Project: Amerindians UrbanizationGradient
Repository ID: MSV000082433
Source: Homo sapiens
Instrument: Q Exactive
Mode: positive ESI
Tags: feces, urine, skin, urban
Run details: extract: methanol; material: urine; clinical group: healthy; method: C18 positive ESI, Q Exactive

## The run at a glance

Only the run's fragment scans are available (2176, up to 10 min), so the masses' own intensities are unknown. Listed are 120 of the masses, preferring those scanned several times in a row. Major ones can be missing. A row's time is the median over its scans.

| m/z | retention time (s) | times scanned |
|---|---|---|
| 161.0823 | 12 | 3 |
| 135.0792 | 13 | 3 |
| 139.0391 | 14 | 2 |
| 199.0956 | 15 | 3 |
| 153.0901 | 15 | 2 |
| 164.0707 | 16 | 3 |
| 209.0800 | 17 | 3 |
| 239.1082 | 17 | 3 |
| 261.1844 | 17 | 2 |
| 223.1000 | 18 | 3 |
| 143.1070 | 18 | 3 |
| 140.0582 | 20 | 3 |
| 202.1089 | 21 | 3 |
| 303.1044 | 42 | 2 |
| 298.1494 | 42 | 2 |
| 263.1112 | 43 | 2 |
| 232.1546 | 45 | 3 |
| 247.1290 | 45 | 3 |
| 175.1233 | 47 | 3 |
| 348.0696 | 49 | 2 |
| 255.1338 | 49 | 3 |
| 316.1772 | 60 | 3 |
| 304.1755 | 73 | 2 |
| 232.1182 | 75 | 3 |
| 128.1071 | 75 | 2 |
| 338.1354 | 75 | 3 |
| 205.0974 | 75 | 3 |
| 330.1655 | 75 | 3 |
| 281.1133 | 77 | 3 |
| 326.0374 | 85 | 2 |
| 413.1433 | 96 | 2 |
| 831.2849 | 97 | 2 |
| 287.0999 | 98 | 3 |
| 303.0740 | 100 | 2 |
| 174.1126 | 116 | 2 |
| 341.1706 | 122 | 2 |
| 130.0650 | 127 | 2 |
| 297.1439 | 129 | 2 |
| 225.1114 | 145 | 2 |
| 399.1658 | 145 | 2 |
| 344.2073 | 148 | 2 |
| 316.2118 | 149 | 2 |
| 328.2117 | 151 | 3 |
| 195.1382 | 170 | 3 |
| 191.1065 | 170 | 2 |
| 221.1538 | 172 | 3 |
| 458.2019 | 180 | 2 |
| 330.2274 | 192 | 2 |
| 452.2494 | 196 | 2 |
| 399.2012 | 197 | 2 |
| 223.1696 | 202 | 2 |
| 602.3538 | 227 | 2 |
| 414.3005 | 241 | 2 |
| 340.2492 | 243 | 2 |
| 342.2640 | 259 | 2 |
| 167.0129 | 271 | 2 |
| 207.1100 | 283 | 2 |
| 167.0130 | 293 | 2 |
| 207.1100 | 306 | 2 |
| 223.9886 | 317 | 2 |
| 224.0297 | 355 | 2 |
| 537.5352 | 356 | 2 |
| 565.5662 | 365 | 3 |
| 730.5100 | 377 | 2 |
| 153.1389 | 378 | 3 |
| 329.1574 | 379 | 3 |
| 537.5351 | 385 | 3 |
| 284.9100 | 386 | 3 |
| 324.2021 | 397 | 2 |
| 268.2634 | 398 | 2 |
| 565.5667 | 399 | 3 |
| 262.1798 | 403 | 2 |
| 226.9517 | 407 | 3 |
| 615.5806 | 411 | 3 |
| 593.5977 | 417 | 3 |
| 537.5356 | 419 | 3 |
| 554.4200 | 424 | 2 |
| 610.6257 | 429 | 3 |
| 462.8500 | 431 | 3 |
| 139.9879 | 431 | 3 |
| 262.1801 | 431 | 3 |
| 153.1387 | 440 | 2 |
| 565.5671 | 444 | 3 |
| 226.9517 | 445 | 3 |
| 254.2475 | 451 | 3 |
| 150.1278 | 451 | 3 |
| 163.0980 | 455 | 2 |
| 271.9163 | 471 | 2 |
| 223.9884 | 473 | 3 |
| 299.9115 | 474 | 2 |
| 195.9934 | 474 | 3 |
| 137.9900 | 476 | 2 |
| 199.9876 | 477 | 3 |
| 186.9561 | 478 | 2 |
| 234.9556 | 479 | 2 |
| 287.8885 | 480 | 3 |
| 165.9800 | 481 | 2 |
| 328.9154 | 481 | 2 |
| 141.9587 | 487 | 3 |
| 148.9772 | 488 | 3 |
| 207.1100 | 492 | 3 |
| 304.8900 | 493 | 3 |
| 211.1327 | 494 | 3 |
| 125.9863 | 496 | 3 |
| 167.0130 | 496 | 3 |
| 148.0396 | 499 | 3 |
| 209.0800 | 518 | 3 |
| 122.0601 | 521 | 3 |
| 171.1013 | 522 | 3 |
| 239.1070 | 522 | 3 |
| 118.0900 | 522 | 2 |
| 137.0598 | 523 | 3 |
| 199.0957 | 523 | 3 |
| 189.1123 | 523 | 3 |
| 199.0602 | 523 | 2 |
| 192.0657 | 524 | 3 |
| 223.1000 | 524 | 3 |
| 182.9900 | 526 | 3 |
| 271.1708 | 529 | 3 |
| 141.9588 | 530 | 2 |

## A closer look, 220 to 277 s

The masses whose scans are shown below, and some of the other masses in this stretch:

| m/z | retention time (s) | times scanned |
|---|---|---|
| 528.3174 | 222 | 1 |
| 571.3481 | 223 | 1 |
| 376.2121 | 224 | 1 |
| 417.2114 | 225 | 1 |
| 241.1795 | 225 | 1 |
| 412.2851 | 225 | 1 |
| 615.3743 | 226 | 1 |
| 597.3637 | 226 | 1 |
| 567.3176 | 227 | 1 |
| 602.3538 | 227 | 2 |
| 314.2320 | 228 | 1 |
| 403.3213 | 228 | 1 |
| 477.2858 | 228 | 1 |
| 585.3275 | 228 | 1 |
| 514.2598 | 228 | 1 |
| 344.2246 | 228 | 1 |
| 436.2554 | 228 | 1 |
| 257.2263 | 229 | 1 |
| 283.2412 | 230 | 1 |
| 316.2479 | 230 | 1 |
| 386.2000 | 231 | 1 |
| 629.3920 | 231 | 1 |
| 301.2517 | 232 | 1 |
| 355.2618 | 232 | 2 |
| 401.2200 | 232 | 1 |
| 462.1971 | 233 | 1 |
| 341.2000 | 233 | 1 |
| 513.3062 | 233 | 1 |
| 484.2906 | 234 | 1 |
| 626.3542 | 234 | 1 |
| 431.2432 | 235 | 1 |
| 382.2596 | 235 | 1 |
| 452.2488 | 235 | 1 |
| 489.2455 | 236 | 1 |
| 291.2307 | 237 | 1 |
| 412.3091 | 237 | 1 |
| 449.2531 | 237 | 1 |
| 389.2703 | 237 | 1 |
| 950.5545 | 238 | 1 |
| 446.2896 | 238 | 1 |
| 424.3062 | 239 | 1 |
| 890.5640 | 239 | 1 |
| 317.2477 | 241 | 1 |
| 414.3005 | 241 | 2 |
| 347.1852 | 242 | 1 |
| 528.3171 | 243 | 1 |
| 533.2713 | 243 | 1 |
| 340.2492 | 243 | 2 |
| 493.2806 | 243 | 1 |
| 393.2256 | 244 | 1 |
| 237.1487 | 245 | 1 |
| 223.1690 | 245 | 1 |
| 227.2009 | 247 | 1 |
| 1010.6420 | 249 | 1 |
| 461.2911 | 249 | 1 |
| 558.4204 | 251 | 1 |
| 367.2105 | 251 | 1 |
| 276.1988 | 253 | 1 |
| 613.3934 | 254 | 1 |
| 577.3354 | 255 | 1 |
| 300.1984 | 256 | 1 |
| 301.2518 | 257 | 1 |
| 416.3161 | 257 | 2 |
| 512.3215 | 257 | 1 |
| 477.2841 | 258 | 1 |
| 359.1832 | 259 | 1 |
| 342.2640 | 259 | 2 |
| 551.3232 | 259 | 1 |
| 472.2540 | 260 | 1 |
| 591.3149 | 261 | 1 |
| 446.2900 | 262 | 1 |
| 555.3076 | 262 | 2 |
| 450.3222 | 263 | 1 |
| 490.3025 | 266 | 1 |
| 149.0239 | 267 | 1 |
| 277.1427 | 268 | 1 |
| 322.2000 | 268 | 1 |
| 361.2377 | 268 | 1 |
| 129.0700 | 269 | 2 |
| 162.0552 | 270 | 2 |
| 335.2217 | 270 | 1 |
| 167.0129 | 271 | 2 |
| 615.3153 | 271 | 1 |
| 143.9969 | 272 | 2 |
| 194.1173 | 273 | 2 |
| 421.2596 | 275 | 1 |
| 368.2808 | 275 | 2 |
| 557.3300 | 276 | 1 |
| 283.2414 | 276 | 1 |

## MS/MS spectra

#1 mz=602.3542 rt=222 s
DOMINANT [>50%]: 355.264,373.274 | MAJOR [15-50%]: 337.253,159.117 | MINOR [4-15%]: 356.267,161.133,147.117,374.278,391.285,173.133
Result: The ion is C30H52NO11+.

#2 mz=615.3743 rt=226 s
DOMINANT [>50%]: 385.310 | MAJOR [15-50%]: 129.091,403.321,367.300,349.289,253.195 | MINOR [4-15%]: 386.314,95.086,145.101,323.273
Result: C32H55O11+; most likely C32H54O11 as [M+H]+. No structure assigned. Likely class: Steroids and steroid derivatives.
Annotated peaks: 95.086 = C7H11+; 129.091 = C7H13O2+; 145.101 = C11H13+; 253.195 = C19H25+; 323.273 = C24H35+; 385.310 = C26H41O2+; 403.321 = C26H43O3+

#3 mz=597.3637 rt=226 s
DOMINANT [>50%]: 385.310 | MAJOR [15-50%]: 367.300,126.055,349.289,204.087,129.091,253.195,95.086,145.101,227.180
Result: Comes out with scan 2, and together they fit one molecule, C32H54O11, as [M+H]+ there and [M+H-H2O]+ here. That would make the ion C32H53O10+.
Annotated peaks: 95.086 = C7H11+; 129.091 = C7H13O2+; 145.101 = C11H13+; 227.180 = C17H23+; 253.195 = C19H25+; 367.300 = C26H39O+; 385.310 = C26H41O2+

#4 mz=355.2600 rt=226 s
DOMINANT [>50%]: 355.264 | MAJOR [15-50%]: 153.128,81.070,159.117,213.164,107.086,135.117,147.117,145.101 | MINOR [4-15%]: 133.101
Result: Formula candidates: C19H35N2O4+, score 0.66. Top candidate: [M+H]+ of C19H34N2O4. Assuming C19H35N2O4+: assigned product ions: 213.164 C16H21+, 159.117 C12H15+, 153.128 C10H17O+, 147.117 C11H15+, 145.101 C11H13+, 135.117 C10H15+, 133.101 C10H13+, 107.086 C8H11+, 81.070 C6H9+.

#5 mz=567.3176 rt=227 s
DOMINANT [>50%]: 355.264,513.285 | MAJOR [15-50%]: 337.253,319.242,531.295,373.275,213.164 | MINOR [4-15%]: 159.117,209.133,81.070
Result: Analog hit: 3a,4b,7a-trihydroxy-5b-cholanoic acid | CC(CCC(=O)O)C1CCC2C3C(O)CC4C(O)C(O)CCC4(C)C3CCC12C | [M+H-H2O]+ | delta +176.0321 | +C6H8O6. Ion formula C30H47O10+. The scaffold is a hypothesis.
Annotated peaks: 159.117 = C12H15+; 209.133 = C16H17+; 213.164 = C16H21+; 337.253 = C24H33O+; 355.264 = C24H35O2+; 373.275 = C24H37O3+; 513.285 = C30H41O7+ (loss of 3 H2O); 531.295 = C30H43O8+ (loss of 2 H2O)

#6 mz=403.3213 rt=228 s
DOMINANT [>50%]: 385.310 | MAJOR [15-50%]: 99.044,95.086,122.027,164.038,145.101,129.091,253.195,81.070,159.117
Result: The ion is C26H43O3+. Likely class: Steroids and steroid derivatives.
Annotated peaks: 81.070 = C6H9+; 95.086 = C7H11+; 99.044 = C5H7O2+; 129.091 = C7H13O2+; 145.101 = C11H13+; 159.117 = C12H15+; 385.310 = C26H41O2+ (loss of H2O)

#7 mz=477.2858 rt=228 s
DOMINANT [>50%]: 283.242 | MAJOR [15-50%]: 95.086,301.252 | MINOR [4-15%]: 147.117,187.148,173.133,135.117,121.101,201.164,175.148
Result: Level 3: related to the [M+H]+ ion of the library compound, CC(C(=O)Oc1coc(CO)cc1=O)C1CCC2C3CCC4CC(O)CCC4(C)C3CC(O)C12C, with -C (-12.0000 Da). That gives C27H40O7 ([M+H]+). The link is tentative.
Annotated peaks: 95.086 = C7H11+; 121.101 = C9H13+; 135.117 = C10H15+; 147.117 = C11H15+; 173.133 = C13H17+; 175.148 = C13H19+; 187.148 = C14H19+; 201.164 = C15H21+; 283.242 = C21H31+; 301.252 = C21H33O+

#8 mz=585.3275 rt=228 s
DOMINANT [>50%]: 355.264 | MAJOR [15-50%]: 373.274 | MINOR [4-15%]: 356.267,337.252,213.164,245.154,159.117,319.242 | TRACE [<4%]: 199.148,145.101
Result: C30H49O11+; most likely C30H48O11 as [M+H]+. No structure assigned. Likely class: Steroids and steroid derivatives.
Candidates for C30H48O11 [M+H]+, with the chance of each: hyocholate 6-O-(beta-glucuronate), CC(CCC(=O)O)C1CCC2C3C(O)C(OC4OC(C(=O)O)C(O)C(O)C4O)C4CC(O)CCC4(C)C3CCC12C, p=8%; CC(CCC(=O)O)C1CCC2C3C(OC4OC(C(=O)O)C(O)C(O)C4O)C(O)C4CC(O)CCC4(C)C3CCC12C, p=6%; something else, p=86%
Annotated peaks: 159.117 = C12H15+; 213.164 = C16H21+; 245.154 = C16H21O2+; 319.242 = C24H31+; 355.264 = C24H35O2+; 373.274 = C24H37O3+

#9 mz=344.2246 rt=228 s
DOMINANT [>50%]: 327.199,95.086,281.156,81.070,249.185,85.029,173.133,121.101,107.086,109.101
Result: Formula only (level 4): ion C18H34NO3S+; adduct uncertain.
Annotated peaks: 81.070 = C6H9+; 85.029 = C4H5O2+; 95.086 = C7H11+; 107.086 = C8H11+; 109.101 = C8H13+; 121.101 = C9H13+; 173.133 = C13H17+; 249.185 = C16H25O2+; 281.156 = C16H25O2S+; 327.199 = C18H31O3S+ (loss of NH3)

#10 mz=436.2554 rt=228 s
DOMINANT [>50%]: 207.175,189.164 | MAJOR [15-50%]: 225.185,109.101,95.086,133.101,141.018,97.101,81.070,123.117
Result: C20H38NO9+; most likely C20H34O9 as [M+NH4]+. No structure assigned.
Annotated peaks: 81.070 = C6H9+; 95.086 = C7H11+; 97.101 = C7H13+; 109.101 = C8H13+; 123.117 = C9H15+; 133.101 = C10H13+; 141.018 = C6H5O4+; 189.164 = C14H21+; 207.175 = C14H23O+; 225.185 = C14H25O2+

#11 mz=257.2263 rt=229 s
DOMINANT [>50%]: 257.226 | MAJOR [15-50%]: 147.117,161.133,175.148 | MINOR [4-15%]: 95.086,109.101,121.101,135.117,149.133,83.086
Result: The ion is C19H29+. Likely class: Steroids and steroid derivatives.
Annotated peaks: 83.086 = C6H11+; 95.086 = C7H11+; 109.101 = C8H13+; 121.101 = C9H13+; 135.117 = C10H15+; 147.117 = C11H15+; 149.133 = C11H17+; 161.133 = C12H17+ (loss of C7H12); 175.148 = C13H19+ (loss of C6H10); 257.226 = C19H29+ (precursor)

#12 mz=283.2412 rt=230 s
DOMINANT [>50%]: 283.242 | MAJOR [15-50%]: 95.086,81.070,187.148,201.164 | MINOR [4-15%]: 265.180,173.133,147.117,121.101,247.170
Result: The ion is C21H31+. May be an in-source fragment.
Annotated peaks: 81.070 = C6H9+; 95.086 = C7H11+; 121.101 = C9H13+; 147.117 = C11H15+; 173.133 = C13H17+; 187.148 = C14H19+ (loss of C7H12); 201.164 = C15H21+ (loss of C6H10); 283.242 = C21H31+ (precursor)

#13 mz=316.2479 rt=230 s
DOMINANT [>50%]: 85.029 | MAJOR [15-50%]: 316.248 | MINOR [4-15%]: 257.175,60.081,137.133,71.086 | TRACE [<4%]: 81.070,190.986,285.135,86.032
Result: Level 3: CAR 10:0 | C17H33NO4 | [M+H]+.
Annotated peaks: 60.081 = C3H10N+; 71.086 = C5H11+; 85.029 = C4H5O2+; 137.133 = C10H17+; 257.175 = C14H25O4+ (loss of C3H9N); 316.248 = C17H34NO4+ (precursor)

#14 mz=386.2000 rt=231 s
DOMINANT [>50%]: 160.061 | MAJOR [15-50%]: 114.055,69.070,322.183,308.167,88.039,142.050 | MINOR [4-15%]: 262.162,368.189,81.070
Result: Best ion formula, uncertain: C19H32NO5S+.
Annotated peaks: 69.070 = C5H9+; 81.070 = C6H9+; 88.039 = C3H6NO2+; 114.055 = C5H8NO2+; 142.050 = C6H8NO3+; 160.061 = C6H10NO4+; 262.162 = C16H24NS+; 308.167 = C17H26NO2S+ (loss of C2H6O3); 322.183 = C18H28NO2S+ (loss of CH2O2 + H2O); 368.189 = C19H30NO4S+ (loss of H2O)

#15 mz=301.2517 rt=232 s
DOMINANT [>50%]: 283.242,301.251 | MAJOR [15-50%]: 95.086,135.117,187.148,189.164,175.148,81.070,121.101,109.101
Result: Level 3: related to the [M+H-H2O]+ ion of Androsterone, CC12CCC3C(CCC4CC(O)CCC43C)C1CCC2=O, with +C2H4 (+28.0313 Da). That gives C21H33O+. The formula is firmer than the structure.
Annotated peaks: 81.070 = C6H9+; 95.086 = C7H11+; 109.101 = C8H13+; 121.101 = C9H13+; 135.117 = C10H15+; 175.148 = C13H19+; 187.148 = C14H19+; 189.164 = C14H21+; 283.242 = C21H31+ (loss of H2O); 301.251 = C21H33O+ (precursor)

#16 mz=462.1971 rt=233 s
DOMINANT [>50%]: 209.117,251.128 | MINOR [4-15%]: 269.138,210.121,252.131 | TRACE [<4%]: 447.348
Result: C20H32NO11+; most likely C20H28O11 as [M+NH4]+. No structure assigned.
Annotated peaks: 209.117 = C12H17O3+; 251.128 = C14H19O4+; 269.138 = C14H21O5+

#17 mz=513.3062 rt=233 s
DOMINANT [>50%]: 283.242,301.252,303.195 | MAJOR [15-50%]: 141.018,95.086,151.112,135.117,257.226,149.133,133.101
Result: C27H45O9+; most likely C27H44O9 as [M+H]+. No structure assigned. Likely class: Steroids and steroid derivatives.
Annotated peaks: 95.086 = C7H11+; 133.101 = C10H13+; 135.117 = C10H15+; 141.018 = C6H5O4+; 149.133 = C11H17+; 151.112 = C10H15O+; 257.226 = C19H29+; 283.242 = C21H31+; 301.252 = C21H33O+; 303.195 = C19H27O3+

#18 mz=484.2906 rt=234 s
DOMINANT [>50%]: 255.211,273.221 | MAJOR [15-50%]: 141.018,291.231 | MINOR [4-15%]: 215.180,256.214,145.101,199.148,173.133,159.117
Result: [M+NH4]+ of C25H38O8; probably Androsterone glucuronide, CC12CCC3C(CCC4CC(OC5OC(C(=O)O)C(O)C(O)C5O)CCC43C)C1CCC2=O or a near isomer. Likely class: Steroids and steroid derivatives.
Annotated peaks: 141.018 = C6H5O4+; 145.101 = C11H13+; 159.117 = C12H15+; 173.133 = C13H17+; 199.148 = C15H19+; 215.180 = C16H23+; 255.211 = C19H27+; 273.221 = C19H29O+; 291.231 = C19H31O2+

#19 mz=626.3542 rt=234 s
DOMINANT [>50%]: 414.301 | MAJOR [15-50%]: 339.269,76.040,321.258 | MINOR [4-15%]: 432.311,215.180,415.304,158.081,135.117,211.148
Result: C32H52NO11+; most likely C32H51NO11 as [M+H]+. No structure assigned. Likely class: Steroids and steroid derivatives.
Candidates for C32H51NO11 [M+H]+, with the chance of each: Glycochenodeoxycholic acid 3-glucuronide, CC(CCC(=O)NCC(=O)O)C1CCC2C3C(O)CC4CC(OC5OC(C(=O)O)C(O)C(O)C5O)CCC4(C)C3CCC12C, p=17%; CC(CCC(=O)NCC(=O)O)C1CCC2C3CCC4CC(OC5OC(C(=O)O)C(O)C(O)C5O)CCC4(C)C3CC(O)C12C (in silico), p=12%; something else, p=71%
Annotated peaks: 76.040 = C2H6NO2+; 135.117 = C10H15+; 158.081 = C7H12NO3+; 211.148 = C16H19+; 215.180 = C16H23+; 321.258 = C24H33+; 339.269 = C24H35O+; 414.301 = C26H40NO3+; 432.311 = C26H42NO4+

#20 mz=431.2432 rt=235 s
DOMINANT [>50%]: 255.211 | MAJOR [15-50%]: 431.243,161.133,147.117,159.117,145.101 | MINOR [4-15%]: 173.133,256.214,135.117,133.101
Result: Elutes with scan 18, and the two masses fit one molecule, C25H38O8, as [M+NH4]+ there and [M+H-2H2O]+ here. The ion is then C25H35O6+.
Annotated peaks: 133.101 = C10H13+; 135.117 = C10H15+; 145.101 = C11H13+; 147.117 = C11H15+; 159.117 = C12H15+; 161.133 = C12H17+; 173.133 = C13H17+; 255.211 = C19H27+; 431.243 = C25H35O6+ (precursor)

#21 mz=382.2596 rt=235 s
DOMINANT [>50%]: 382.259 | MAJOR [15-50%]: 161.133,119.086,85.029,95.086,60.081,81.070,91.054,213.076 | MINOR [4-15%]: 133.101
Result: Fragments are those of a acylcarnitine. Mass fits CAR 14:3;O, C21H35NO5, as [M+H]+.
Annotated peaks: 60.081 = C3H10N+; 81.070 = C6H9+; 85.029 = C4H5O2+; 91.054 = C7H7+; 95.086 = C7H11+; 119.086 = C9H11+; 133.101 = C10H13+; 161.133 = C12H17+; 213.076 = C10H13O5+; 382.259 = C21H36NO5+ (precursor)

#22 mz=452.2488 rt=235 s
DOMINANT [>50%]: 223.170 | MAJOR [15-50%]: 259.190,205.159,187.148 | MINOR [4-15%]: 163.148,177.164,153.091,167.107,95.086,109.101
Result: C20H38NO10+; most likely C20H34O10 as [M+NH4]+. No structure assigned. Likely class: Fatty Acyls.
Annotated peaks: 95.086 = C7H11+; 109.101 = C8H13+; 153.091 = C9H13O2+; 163.148 = C12H19+; 167.107 = C10H15O2+; 177.164 = C13H21+; 187.148 = C14H19+; 205.159 = C14H21O+; 223.170 = C14H23O2+; 259.190 = C14H27O4+

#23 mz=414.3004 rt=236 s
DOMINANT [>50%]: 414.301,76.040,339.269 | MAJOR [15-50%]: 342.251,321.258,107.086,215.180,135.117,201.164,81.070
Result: The ion is C26H40NO3+. Likely class: Steroids and steroid derivatives.
Annotated peaks: 76.040 = C2H6NO2+; 81.070 = C6H9+; 107.086 = C8H11+; 135.117 = C10H15+; 201.164 = C15H21+; 215.180 = C16H23+; 321.258 = C24H33+ (loss of C2H7NO3); 339.269 = C24H35O+ (loss of C2H5NO2); 414.301 = C26H40NO3+ (precursor)

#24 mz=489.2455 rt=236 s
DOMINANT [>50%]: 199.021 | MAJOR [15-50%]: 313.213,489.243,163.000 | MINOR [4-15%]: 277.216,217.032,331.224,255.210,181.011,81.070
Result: Comes out with scan 18, and together they fit one molecule, C25H38O8, as [M+NH4]+ there and [M+Na]+ here. [M+Na]+ of C25H38O8: Androsterone glucuronide, CC12CCC3C(CCC4CC(OC5OC(C(=O)O)C(O)C(O)C5O)CCC43C)C1CCC2=O, or an isomer much like it. Likely class: Steroids and steroid derivatives.
Candidates for C25H38O8 [M+Na]+, with the chance of each: Androsterone glucuronide, CC12CCC3C(CCC4CC(OC5OC(C(=O)O)C(O)C(O)C5O)CCC43C)C1CCC2=O, p=49%; 5alpha-dihydrotestosterone 17-O-(beta-glucuronate), CC12CCC(=O)CC1CCC1C2CCC2(C)C(OC3OC(C(=O)O)C(O)C(O)C3O)CCC12, p=5%; something else, p=46%
Annotated peaks: 81.070 = C6H9+; 163.000 = C6H4NaO4+; 181.011 = C6H6NaO5+; 199.021 = C6H8NaO6+; 217.032 = C6H10NaO7+; 255.210 = C19H27+; 277.216 = C18H29O2+; 313.213 = C19H30NaO2+; 331.224 = C19H32NaO3+; 489.243 = C25H38NaO8+ (precursor)

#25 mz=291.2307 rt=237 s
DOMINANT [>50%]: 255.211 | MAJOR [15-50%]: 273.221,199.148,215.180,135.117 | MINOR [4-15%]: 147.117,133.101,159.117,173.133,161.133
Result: The ion is C19H31O2+. Likely class: Steroids and steroid derivatives.
Annotated peaks: 133.101 = C10H13+; 135.117 = C10H15+; 147.117 = C11H15+; 159.117 = C12H15+; 161.133 = C12H17+; 173.133 = C13H17+; 215.180 = C16H23+ (loss of C3H8O2); 255.211 = C19H27+ (loss of 2 H2O); 273.221 = C19H29O+ (loss of H2O)

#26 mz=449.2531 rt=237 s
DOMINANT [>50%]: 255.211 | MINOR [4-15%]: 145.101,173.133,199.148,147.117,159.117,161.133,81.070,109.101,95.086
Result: [M+H-H2O]+ of C25H38O8; a weak lead is Androsterone glucuronide, CC12CCC3C(CCC4CC(OC5OC(C(=O)O)C(O)C(O)C5O)CCC43C)C1CCC2=O or something close to it. Likely class: Steroids and steroid derivatives.
Annotated peaks: 81.070 = C6H9+; 95.086 = C7H11+; 109.101 = C8H13+; 145.101 = C11H13+; 147.117 = C11H15+; 159.117 = C12H15+; 161.133 = C12H17+; 173.133 = C13H17+; 199.148 = C15H19+; 255.211 = C19H27+

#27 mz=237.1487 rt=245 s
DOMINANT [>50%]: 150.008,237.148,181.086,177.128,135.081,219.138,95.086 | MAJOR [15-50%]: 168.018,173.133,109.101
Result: The ion is C14H21O3+.
Annotated peaks: 95.086 = C7H11+; 109.101 = C8H13+; 135.081 = C9H11O+; 173.133 = C13H17+ (loss of CH2O2 + H2O); 177.128 = C12H17O+ (loss of C2H4O2); 181.086 = C10H13O3+ (loss of C4H8); 219.138 = C14H19O2+ (loss of H2O); 237.148 = C14H21O3+ (precursor)

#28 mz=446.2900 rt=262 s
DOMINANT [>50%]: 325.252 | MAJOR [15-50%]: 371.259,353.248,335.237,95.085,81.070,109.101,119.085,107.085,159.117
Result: The ion is C26H40NO5+. Likely class: Steroids and steroid derivatives.
Annotated peaks: 81.070 = C6H9+; 95.085 = C7H11+; 107.085 = C8H11+; 109.101 = C8H13+; 119.085 = C9H11+; 159.117 = C12H15+; 325.252 = C23H33O+; 335.237 = C24H31O+; 353.248 = C24H33O2+ (loss of C2H7NO3); 371.259 = C24H35O3+ (loss of C2H5NO2)

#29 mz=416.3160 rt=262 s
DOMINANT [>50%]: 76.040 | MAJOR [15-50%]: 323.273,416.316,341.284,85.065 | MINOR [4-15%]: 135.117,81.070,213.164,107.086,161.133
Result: The ion is C26H42NO3+. Likely class: Steroids and steroid derivatives.
Annotated peaks: 76.040 = C2H6NO2+; 81.070 = C6H9+; 85.065 = C5H9O+; 107.086 = C8H11+; 135.117 = C10H15+; 161.133 = C12H17+; 213.164 = C16H21+; 323.273 = C24H35+ (loss of C2H7NO3); 341.284 = C24H37O+ (loss of C2H5NO2); 416.316 = C26H42NO3+ (precursor)

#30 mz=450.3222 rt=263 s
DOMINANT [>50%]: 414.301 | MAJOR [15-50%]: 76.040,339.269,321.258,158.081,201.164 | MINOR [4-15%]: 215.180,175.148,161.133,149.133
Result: Glycoursodeoxycholic acid, C26H43NO5, [M+H]+, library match (level 2). SMILES CC(CCC(=O)NCC(=O)O)C1CCC2C3C(O)CC4CC(O)CCC4(C)C3CCC12C Alternative with the same formula: glycodeoxycholic acid (CC(CCC(=O)NCC(=O)O)C1CCC2C3CCC4CC(O)CCC4(C)C3CC(O)C12C). Belongs to Lipids and lipid-like molecules / Steroids and steroid derivatives.
Annotated peaks: 76.040 = C2H6NO2+; 149.133 = C11H17+; 158.081 = C7H12NO3+; 161.133 = C12H17+; 175.148 = C13H19+; 201.164 = C15H21+; 215.180 = C16H23+; 321.258 = C24H33+; 339.269 = C24H35O+; 414.301 = C26H40NO3+ (loss of 2 H2O)

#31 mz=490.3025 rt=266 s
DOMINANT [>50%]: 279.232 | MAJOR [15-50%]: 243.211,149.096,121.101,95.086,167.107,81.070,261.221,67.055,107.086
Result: C24H44NO9+; most likely C24H40O9 as [M+NH4]+. No structure assigned. Likely class: Fatty Acyls.
Annotated peaks: 67.055 = C5H7+; 81.070 = C6H9+; 95.086 = C7H11+; 107.086 = C8H11+; 121.101 = C9H13+; 149.096 = C10H13O+; 167.107 = C10H15O2+; 243.211 = C18H27+; 261.221 = C18H29O+; 279.232 = C18H31O2+

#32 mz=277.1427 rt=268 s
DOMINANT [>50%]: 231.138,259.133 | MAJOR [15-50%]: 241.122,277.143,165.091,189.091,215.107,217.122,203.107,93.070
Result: Formula only (level 4): C16H20O4, [M+H]+.
Annotated peaks: 93.070 = C7H9+; 165.091 = C10H13O2+; 189.091 = C12H13O2+ (loss of C4H8O2); 203.107 = C13H15O2+ (loss of C3H6O2); 215.107 = C14H15O2+ (loss of C2H6O2); 217.122 = C14H17O2+ (loss of C2H4O2); 231.138 = C15H19O2+ (loss of CH2O2); 241.122 = C16H17O2+ (loss of 2 H2O); 259.133 = C16H19O3+ (loss of H2O); 277.143 = C16H21O4+ (precursor)

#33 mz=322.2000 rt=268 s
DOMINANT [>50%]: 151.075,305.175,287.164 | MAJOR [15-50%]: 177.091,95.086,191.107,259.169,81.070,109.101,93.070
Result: C18H28NO4+; most likely C18H24O4 as [M+NH4]+. No structure assigned.
Candidates for C18H24O4 [M+NH4]+, with the chance of each: CC(=CCCC1(C)CCc2cc(O)c(C)c(C)c2O1)C(=O)O (in silico), p=15%; something else, p=85%
Annotated peaks: 81.070 = C6H9+; 93.070 = C7H9+; 95.086 = C7H11+; 109.101 = C8H13+; 151.075 = C9H11O2+; 177.091 = C11H13O2+; 191.107 = C12H15O2+; 259.169 = C17H23O2+ (loss of CH5NO2); 287.164 = C18H23O3+ (loss of H2O + NH3); 305.175 = C18H25O4+ (loss of NH3)

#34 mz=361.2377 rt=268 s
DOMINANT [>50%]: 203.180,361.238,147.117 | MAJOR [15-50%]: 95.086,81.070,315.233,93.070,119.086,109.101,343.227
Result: The ion is C22H33O4+.
Annotated peaks: 81.070 = C6H9+; 93.070 = C7H9+; 95.086 = C7H11+; 109.101 = C8H13+; 119.086 = C9H11+; 147.117 = C11H15+; 203.180 = C15H23+; 315.233 = C21H31O2+ (loss of CH2O2); 343.227 = C22H31O3+ (loss of H2O); 361.238 = C22H33O4+ (precursor)

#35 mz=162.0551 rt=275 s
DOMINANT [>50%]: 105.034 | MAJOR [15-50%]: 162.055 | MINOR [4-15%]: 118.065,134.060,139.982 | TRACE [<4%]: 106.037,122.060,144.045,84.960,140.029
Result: The ion is C9H8NO2+.
Annotated peaks: 105.034 = C7H5O+ (loss of C2H3NO); 118.065 = C8H8N+ (loss of CO2); 134.060 = C8H8NO+ (loss of CO); 162.055 = C9H8NO2+ (precursor)

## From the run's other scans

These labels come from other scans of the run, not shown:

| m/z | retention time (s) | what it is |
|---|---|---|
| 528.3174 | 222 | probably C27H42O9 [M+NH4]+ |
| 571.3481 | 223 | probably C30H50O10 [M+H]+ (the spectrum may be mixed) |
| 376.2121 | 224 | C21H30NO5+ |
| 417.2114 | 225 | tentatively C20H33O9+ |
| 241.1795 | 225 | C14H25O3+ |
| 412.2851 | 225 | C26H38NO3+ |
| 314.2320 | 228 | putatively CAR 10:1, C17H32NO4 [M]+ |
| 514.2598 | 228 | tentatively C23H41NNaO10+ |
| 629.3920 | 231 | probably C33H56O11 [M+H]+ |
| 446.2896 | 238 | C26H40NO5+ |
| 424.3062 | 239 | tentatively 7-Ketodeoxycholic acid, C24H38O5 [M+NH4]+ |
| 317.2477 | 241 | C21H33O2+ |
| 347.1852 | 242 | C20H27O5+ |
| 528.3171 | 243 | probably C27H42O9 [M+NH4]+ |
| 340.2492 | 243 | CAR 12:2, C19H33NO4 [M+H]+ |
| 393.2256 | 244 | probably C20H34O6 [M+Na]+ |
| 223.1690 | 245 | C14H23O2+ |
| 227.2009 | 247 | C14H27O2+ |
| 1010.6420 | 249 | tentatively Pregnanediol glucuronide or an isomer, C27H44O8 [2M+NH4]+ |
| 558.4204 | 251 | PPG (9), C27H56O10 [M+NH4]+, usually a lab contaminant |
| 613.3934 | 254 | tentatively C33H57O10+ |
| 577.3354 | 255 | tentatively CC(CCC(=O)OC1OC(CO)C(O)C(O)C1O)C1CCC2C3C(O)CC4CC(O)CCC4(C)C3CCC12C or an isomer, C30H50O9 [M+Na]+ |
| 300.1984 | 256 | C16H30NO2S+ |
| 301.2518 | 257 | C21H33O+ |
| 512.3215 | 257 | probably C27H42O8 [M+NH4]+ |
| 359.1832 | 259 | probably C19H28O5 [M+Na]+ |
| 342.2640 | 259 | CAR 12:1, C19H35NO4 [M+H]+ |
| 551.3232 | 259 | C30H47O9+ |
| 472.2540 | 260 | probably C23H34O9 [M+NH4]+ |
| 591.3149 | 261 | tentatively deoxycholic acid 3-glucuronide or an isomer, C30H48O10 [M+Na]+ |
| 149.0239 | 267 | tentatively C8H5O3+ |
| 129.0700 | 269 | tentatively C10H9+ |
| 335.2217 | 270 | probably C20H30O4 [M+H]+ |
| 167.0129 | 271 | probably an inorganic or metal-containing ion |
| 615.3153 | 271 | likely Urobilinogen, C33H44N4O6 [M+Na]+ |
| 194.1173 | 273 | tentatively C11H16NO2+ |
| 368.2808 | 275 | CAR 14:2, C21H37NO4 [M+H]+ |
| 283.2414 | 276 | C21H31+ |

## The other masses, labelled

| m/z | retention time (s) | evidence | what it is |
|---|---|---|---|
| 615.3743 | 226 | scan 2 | probably C32H54O11 [M+H]+ |
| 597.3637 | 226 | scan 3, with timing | probably [M+H-H2O]+ of the molecule that gives 615.3743 (C32H54O11) |
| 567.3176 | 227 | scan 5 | C30H47O10+ |
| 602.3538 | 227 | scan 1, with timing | probably [M+NH4]+ of the molecule that gives 585.3275 (C30H48O11) |
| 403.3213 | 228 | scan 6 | C26H43O3+ |
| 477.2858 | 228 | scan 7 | probably C27H40O7 [M+H]+ |
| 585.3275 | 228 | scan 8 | probably C30H48O11 [M+H]+ |
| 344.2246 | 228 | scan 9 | C18H34NO3S+ |
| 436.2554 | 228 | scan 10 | probably C20H34O9 [M+NH4]+ |
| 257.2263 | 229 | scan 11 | C19H29+ |
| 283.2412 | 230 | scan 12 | probably C21H31+ |
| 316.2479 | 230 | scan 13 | CAR 10:0, C17H33NO4 [M+H]+ |
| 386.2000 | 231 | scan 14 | tentatively C19H32NO5S+ |
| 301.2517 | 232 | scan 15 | C21H33O+ |
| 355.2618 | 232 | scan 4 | unlabelled |
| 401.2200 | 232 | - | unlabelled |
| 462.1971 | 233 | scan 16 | probably C20H28O11 [M+NH4]+ |
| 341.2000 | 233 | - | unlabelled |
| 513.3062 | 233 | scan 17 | probably C27H44O9 [M+H]+ |
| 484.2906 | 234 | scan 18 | likely Androsterone glucuronide or an isomer, C25H38O8 [M+NH4]+ |
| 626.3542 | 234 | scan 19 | probably C32H51NO11 [M+H]+ |
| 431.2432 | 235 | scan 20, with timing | probably [M+H-2H2O]+ of the molecule that gives 484.2906 (likely Androsterone glucuronide or an isomer) |
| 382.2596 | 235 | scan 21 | CAR 14:3;O, C21H35NO5 [M+H]+ |
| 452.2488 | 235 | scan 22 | probably C20H34O10 [M+NH4]+ |
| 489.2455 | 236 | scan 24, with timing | probably [M+Na]+ of the molecule that gives 484.2906 (likely Androsterone glucuronide or an isomer) |
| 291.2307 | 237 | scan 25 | C19H31O2+ |
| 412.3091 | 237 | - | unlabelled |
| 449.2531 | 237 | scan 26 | tentatively Androsterone glucuronide or an isomer, C25H38O8 [M+H-H2O]+ |
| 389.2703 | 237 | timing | probably [M+H-H2O]+ of the molecule that gives 424.3062 (tentatively 7-Ketodeoxycholic acid) |
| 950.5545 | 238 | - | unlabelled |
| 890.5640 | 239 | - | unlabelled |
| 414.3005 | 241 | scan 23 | C26H40NO3+ |
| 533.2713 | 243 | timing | probably [M+Na]+ of the molecule that gives 528.3171 (C27H42O9) |
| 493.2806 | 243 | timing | probably [M+H-H2O]+ of the molecule that gives 528.3171 (C27H42O9) |
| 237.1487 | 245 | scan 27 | C14H21O3+ |
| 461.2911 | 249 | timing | probably [M+H-2H2O]+ of the molecule that gives 1010.6420 (tentatively Pregnanediol glucuronide or an isomer) |
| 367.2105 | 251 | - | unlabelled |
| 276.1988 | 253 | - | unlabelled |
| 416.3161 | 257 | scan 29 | C26H42NO3+ |
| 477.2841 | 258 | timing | probably [M+H-H2O]+ of the molecule that gives 512.3215 (C27H42O8) |
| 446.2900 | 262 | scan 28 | C26H40NO5+ |
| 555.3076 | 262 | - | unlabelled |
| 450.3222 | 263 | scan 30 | putatively Glycoursodeoxycholic acid or an isomer, C26H43NO5 [M+H]+ |
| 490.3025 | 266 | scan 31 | probably C24H40O9 [M+NH4]+ |
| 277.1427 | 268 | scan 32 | probably C16H20O4 [M+H]+ |
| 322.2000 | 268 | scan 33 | probably C18H24O4 [M+NH4]+ |
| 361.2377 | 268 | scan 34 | C22H33O4+ |
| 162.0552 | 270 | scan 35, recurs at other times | C9H8NO2+ (perhaps background, or a peak's tail) |
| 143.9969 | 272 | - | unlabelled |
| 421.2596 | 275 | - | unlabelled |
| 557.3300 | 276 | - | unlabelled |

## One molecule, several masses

- At 226 s, 2 masses probably come from one molecule, C32H54O11: 615.3743 [M+H]+ and 597.3637 [M+H-H2O]+.
- At 228 s, 2 masses probably come from one molecule, C30H48O11: 585.3275 [M+H]+ and 602.3538 [M+NH4]+.
- At 234 s, 3 masses probably come from one molecule, likely Androsterone glucuronide or an isomer (C25H38O8): 484.2906 [M+NH4]+, 489.2455 [M+Na]+ and 431.2432 [M+H-2H2O]+.
- At 239 s, 2 masses probably come from one molecule, tentatively 7-Ketodeoxycholic acid (C24H38O5): 424.3062 [M+NH4]+ and 389.2703 [M+H-H2O]+.
- At 243 s, 3 masses probably come from one molecule, C27H42O9: 528.3171 [M+NH4]+, 533.2713 [M+Na]+ and 493.2806 [M+H-H2O]+.
- At 249 s, 2 masses probably come from one molecule, tentatively Pregnanediol glucuronide or an isomer (C27H44O8): 1010.6420 [2M+NH4]+ and 461.2911 [M+H-2H2O]+.
- At 257 s, 2 masses probably come from one molecule, C27H42O8: 512.3215 [M+NH4]+ and 477.2841 [M+H-H2O]+.